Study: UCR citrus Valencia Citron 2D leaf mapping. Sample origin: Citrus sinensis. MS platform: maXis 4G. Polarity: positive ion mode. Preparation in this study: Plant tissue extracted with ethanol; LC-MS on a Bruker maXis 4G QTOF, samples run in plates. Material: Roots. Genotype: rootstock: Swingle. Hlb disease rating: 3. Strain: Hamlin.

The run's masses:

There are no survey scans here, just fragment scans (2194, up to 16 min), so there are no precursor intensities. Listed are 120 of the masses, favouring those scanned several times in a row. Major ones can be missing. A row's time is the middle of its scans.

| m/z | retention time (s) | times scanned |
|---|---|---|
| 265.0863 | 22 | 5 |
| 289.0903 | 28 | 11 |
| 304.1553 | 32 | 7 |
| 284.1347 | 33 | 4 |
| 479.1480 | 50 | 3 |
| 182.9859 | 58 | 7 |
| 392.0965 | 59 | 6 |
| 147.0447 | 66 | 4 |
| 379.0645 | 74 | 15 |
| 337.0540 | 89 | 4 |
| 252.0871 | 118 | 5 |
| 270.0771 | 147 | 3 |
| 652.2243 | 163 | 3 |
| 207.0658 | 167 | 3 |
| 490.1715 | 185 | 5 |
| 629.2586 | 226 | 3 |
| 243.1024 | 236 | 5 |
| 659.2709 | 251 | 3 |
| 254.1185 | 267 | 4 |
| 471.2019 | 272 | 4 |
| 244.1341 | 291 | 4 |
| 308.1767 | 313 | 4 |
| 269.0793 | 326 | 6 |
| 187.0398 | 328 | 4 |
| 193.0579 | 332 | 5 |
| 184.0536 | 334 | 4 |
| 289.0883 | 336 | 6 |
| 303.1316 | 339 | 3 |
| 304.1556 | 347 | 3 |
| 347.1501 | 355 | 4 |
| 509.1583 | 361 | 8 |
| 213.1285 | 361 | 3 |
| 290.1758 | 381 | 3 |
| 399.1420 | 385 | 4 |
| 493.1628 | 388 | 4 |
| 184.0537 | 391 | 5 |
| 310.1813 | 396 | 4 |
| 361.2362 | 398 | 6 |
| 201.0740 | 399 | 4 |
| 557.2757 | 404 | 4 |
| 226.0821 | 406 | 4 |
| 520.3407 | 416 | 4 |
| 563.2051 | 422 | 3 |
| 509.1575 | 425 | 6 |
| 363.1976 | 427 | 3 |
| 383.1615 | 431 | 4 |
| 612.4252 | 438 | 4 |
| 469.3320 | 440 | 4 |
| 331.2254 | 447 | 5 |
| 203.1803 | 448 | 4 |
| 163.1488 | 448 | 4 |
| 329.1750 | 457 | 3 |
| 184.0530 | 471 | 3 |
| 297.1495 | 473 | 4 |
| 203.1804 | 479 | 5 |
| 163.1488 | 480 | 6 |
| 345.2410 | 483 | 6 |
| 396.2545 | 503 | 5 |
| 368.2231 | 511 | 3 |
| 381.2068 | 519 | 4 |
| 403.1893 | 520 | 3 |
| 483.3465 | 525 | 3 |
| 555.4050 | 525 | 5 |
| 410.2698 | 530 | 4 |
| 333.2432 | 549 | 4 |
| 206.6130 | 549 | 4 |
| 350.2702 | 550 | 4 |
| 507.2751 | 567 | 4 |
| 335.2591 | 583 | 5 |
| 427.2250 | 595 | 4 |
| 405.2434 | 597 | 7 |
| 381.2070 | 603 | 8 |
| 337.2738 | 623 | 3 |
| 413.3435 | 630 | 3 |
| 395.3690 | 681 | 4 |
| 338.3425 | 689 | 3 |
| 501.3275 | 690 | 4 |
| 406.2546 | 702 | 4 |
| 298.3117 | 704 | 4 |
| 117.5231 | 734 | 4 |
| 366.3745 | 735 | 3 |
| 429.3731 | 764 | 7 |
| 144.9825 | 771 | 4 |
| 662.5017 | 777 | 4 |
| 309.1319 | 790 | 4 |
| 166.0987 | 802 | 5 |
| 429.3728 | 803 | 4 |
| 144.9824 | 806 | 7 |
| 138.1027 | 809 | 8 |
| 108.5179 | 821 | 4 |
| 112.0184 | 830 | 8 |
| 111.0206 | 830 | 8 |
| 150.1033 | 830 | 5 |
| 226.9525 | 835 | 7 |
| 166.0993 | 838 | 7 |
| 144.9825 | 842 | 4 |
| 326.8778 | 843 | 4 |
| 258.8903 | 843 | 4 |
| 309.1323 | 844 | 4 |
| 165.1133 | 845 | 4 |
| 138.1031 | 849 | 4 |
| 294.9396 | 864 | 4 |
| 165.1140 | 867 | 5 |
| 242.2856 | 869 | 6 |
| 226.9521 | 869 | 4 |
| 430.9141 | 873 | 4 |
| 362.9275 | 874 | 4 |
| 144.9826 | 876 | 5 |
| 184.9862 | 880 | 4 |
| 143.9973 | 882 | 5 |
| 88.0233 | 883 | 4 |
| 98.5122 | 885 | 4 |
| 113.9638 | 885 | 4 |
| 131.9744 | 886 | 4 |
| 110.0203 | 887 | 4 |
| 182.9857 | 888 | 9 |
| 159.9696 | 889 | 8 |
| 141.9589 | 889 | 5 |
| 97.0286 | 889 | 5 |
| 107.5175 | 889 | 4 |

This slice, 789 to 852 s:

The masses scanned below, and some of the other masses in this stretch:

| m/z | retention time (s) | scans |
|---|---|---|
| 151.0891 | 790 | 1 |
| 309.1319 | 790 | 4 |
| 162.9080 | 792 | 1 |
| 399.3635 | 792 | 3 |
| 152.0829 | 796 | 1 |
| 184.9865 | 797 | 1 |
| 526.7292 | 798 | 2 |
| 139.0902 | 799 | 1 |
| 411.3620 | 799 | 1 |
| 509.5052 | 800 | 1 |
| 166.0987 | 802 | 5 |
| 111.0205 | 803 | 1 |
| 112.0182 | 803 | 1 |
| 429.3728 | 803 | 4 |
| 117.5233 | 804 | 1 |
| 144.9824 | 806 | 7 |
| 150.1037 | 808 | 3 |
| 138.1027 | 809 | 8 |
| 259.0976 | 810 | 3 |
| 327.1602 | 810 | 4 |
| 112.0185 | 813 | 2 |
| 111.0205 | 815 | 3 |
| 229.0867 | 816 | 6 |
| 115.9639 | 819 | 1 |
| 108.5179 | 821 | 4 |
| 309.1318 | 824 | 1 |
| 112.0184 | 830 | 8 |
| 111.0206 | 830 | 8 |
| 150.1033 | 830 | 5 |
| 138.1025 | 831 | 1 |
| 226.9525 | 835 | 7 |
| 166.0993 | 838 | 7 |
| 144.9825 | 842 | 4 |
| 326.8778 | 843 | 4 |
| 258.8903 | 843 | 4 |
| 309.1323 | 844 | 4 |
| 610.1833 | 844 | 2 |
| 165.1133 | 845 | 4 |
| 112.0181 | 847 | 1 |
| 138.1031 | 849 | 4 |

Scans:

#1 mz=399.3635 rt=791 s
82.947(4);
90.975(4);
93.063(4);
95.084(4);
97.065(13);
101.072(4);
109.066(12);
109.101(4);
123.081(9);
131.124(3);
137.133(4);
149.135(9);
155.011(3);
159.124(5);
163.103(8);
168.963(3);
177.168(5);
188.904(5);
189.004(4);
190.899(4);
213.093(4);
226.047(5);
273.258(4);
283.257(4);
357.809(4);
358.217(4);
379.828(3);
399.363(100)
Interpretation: Tentative composition C28H47O+. A better scan would help confirm this.

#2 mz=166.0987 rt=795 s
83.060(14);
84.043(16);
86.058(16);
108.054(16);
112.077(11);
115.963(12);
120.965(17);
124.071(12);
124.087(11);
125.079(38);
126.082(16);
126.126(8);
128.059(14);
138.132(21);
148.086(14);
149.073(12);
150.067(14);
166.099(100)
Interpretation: Composition C8H12N3O+; not identified further. A better scan would help confirm this.

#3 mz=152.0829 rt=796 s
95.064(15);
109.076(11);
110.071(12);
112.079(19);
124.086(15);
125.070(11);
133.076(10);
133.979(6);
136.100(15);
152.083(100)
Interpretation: Tentative composition C7H10N3O+. A better scan would help confirm this.

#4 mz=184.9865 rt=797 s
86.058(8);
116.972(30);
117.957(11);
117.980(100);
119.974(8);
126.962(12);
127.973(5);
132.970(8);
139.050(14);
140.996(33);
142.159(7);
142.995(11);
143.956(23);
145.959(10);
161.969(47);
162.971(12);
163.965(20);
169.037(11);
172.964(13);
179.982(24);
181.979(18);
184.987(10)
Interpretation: Reads as inorganic or metal-containing ion. Confidence 0.80.

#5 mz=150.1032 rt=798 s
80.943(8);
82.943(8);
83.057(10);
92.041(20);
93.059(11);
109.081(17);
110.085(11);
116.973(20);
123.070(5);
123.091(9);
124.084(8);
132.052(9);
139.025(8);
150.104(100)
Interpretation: Tentative composition C8H12N3+. A better scan would help confirm this.

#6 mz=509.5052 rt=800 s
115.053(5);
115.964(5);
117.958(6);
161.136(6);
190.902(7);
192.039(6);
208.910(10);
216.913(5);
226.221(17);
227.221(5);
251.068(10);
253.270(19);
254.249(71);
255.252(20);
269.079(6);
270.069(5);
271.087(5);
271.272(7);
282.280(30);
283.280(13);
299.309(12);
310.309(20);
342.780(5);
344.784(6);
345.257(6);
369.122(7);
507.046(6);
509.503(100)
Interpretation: [M+H]+ of C32H64N2O2; a weak lead is N-[2-(tetradecanoylamino)ethyl]hexadecanamide, CCCCCCCCCCCCCCCC(=O)NCCNC(=O)CCCCCCCCCCCCC or something close to it. A better scan would help confirm this. Confidence 0.68.
Fragment ions:
509.503 C32H65N2O2+ (precursor)
310.309 C20H40NO+ (loss of C12H25NO)
299.309 C18H39N2O+
282.280 C18H36NO+
254.249 C16H32NO+

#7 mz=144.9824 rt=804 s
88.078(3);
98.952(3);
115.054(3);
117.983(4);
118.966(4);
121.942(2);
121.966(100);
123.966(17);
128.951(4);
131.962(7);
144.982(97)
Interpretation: Reads as inorganic or metal-containing ion. Confidence 0.80.

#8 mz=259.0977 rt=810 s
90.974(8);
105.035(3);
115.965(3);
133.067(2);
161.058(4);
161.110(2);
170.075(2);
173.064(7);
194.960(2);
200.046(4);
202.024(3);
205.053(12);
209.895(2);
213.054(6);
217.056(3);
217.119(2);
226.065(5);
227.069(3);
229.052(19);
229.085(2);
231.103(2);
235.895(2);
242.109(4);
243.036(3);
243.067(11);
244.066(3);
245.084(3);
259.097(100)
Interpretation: Tentative composition C15H15O4+.

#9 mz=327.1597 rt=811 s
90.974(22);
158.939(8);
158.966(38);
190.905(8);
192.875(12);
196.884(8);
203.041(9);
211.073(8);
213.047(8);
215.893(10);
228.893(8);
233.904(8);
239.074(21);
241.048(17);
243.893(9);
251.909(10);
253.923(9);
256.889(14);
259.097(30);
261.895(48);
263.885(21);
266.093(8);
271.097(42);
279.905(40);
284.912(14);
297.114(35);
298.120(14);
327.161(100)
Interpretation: Tentative composition C20H23O4+. A better scan would help confirm this.

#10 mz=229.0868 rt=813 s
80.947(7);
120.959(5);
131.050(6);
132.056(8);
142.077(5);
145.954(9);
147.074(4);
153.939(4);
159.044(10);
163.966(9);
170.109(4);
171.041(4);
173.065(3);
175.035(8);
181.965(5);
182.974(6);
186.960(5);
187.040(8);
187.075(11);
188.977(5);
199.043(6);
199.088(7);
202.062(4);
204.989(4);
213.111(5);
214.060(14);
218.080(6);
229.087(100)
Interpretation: Tentative composition C14H13O3+.

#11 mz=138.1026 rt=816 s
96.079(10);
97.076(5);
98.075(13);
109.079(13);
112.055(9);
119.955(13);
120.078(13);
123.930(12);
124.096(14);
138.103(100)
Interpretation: Composition C7H12N3+; not identified further. A better scan would help confirm this.

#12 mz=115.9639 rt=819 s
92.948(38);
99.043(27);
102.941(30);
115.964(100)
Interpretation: Reads as inorganic or metal-containing ion. Confidence 0.80.

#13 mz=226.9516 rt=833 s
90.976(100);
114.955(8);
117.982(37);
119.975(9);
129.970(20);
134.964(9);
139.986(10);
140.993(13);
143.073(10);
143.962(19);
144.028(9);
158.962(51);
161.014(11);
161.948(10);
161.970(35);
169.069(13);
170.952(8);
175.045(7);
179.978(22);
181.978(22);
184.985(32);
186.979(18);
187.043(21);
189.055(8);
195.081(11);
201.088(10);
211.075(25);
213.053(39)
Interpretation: Reads as salt cluster ion. A better scan would help confirm this. Confidence 0.78.

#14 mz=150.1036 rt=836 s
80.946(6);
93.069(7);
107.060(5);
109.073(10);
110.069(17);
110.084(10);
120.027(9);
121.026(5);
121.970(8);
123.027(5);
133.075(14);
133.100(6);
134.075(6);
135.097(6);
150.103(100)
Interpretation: Tentative composition C8H12N3+. A better scan would help confirm this.

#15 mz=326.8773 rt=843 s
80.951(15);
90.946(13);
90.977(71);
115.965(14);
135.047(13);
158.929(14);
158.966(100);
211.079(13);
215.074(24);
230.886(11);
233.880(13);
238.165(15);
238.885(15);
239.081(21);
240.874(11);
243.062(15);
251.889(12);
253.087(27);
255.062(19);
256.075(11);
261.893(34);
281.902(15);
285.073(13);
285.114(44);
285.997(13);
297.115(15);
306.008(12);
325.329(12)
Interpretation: Likely salt cluster ion: C2H4O4Cl2F3Na3K+. A better scan would help confirm this. Confidence 0.95.

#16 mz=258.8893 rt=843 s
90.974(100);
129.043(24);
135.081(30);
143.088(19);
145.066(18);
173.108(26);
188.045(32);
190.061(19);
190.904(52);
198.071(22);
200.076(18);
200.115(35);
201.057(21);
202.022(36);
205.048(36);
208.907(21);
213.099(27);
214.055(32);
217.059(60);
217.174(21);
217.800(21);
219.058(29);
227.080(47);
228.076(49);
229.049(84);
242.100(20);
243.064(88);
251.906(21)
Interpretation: Likely salt cluster ion: CH5O4Cl2Na3K+. A better scan would help confirm this. Confidence 0.94.

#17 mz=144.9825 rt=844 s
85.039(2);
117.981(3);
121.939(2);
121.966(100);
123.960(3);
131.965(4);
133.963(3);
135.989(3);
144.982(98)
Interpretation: Reads as inorganic or metal-containing ion. Confidence 0.80.

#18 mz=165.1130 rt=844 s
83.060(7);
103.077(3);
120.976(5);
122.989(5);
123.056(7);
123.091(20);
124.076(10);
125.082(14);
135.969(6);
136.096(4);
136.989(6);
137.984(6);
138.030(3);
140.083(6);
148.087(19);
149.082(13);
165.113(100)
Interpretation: C8H13N4+; most likely C8H12N4 as [M+H]+. No structure assigned. Confidence 0.81.
Fragment ions:
165.113 C8H13N4+ (precursor)
149.082 C7H9N4+ (loss of CH4)
148.087 C8H10N3+ (loss of NH3)
125.082 C5H9N4+ (loss of C3H4)
123.091 C7H11N2+ (loss of CH2N2)
83.060 C4H7N2+ (loss of C4H6N2)
Possible structures for C8H12N4 [M+H]+ (probability):
5,6,7,8-tetrahydroquinazoline-2,4-diamine, Nc1nc(N)c2c(n1)CCCC2 (0.05)
2-N-cyclopropyl-6-methylpyrimidine-2,4-diamine, Cc1cc(N)nc(NC2CC2)n1 (0.05)
not listed (0.90)

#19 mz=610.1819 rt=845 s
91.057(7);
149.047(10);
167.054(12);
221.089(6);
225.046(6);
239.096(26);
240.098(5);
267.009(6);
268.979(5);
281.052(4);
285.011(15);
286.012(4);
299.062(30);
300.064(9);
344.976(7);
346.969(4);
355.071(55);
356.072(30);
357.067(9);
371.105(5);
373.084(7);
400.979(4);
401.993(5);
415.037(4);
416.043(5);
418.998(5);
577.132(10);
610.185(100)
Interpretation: Reads as siloxane background ion. Confidence 0.95.

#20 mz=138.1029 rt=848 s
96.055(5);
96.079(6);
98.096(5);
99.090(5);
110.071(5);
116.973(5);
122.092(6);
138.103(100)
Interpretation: C7H12N3+; most likely C7H11N3 as [M+H]+. No structure assigned.

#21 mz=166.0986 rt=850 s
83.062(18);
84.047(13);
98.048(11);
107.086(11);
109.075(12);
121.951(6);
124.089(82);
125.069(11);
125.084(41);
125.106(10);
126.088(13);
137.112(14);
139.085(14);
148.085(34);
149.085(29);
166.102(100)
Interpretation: Losses from the precursor: C2H2O to 124.089. Small ions: 107.086 C8H11+, 83.062 C4H7N2+.

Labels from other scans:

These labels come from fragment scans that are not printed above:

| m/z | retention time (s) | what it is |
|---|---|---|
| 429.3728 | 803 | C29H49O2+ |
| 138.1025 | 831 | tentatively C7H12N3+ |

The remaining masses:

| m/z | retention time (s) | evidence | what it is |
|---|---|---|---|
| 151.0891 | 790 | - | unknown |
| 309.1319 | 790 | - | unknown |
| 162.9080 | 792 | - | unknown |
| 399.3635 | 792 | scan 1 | tentatively C28H47O+ |
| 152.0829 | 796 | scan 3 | tentatively C7H10N3O+ |
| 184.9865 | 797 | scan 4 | probably an inorganic or metal-containing ion |
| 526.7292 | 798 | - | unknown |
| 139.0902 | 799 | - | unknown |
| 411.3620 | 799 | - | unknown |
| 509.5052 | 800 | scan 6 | tentatively N-[2-(tetradecanoylamino)ethyl]hexadecanamide or an isomer, C32H64N2O2 [M+H]+, usually a lab contaminant |
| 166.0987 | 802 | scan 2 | probably C8H12N3O+ |
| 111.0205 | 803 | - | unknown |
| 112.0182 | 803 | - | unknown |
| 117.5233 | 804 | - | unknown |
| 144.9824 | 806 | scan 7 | probably an inorganic or metal-containing ion |
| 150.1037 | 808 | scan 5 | tentatively C8H12N3+ |
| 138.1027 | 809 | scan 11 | probably C7H12N3+ |
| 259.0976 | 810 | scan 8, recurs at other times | tentatively C15H15O4+ (perhaps background, or a peak's tail) |
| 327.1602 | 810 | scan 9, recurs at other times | tentatively C20H23O4+ (perhaps background, or a peak's tail) |
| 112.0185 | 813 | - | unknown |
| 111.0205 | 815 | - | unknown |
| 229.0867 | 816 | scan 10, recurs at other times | tentatively C14H13O3+ (perhaps background, or a peak's tail) |
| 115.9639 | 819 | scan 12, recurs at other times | probably an inorganic or metal-containing ion (perhaps background, or a peak's tail) |
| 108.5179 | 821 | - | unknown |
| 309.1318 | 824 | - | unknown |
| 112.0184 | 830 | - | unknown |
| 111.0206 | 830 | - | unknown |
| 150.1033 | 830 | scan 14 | tentatively C8H12N3+ |
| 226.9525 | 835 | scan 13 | probably a salt cluster ion |
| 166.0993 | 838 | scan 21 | unknown |
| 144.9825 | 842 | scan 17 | probably an inorganic or metal-containing ion |
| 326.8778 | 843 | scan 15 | probably a salt cluster ion |
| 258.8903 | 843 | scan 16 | probably a salt cluster ion |
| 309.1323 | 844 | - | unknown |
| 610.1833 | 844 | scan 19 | probably a siloxane background ion |
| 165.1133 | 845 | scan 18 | probably C8H12N4 [M+H]+ |
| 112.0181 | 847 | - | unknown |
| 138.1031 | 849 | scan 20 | probably C7H11N3 [M+H]+ |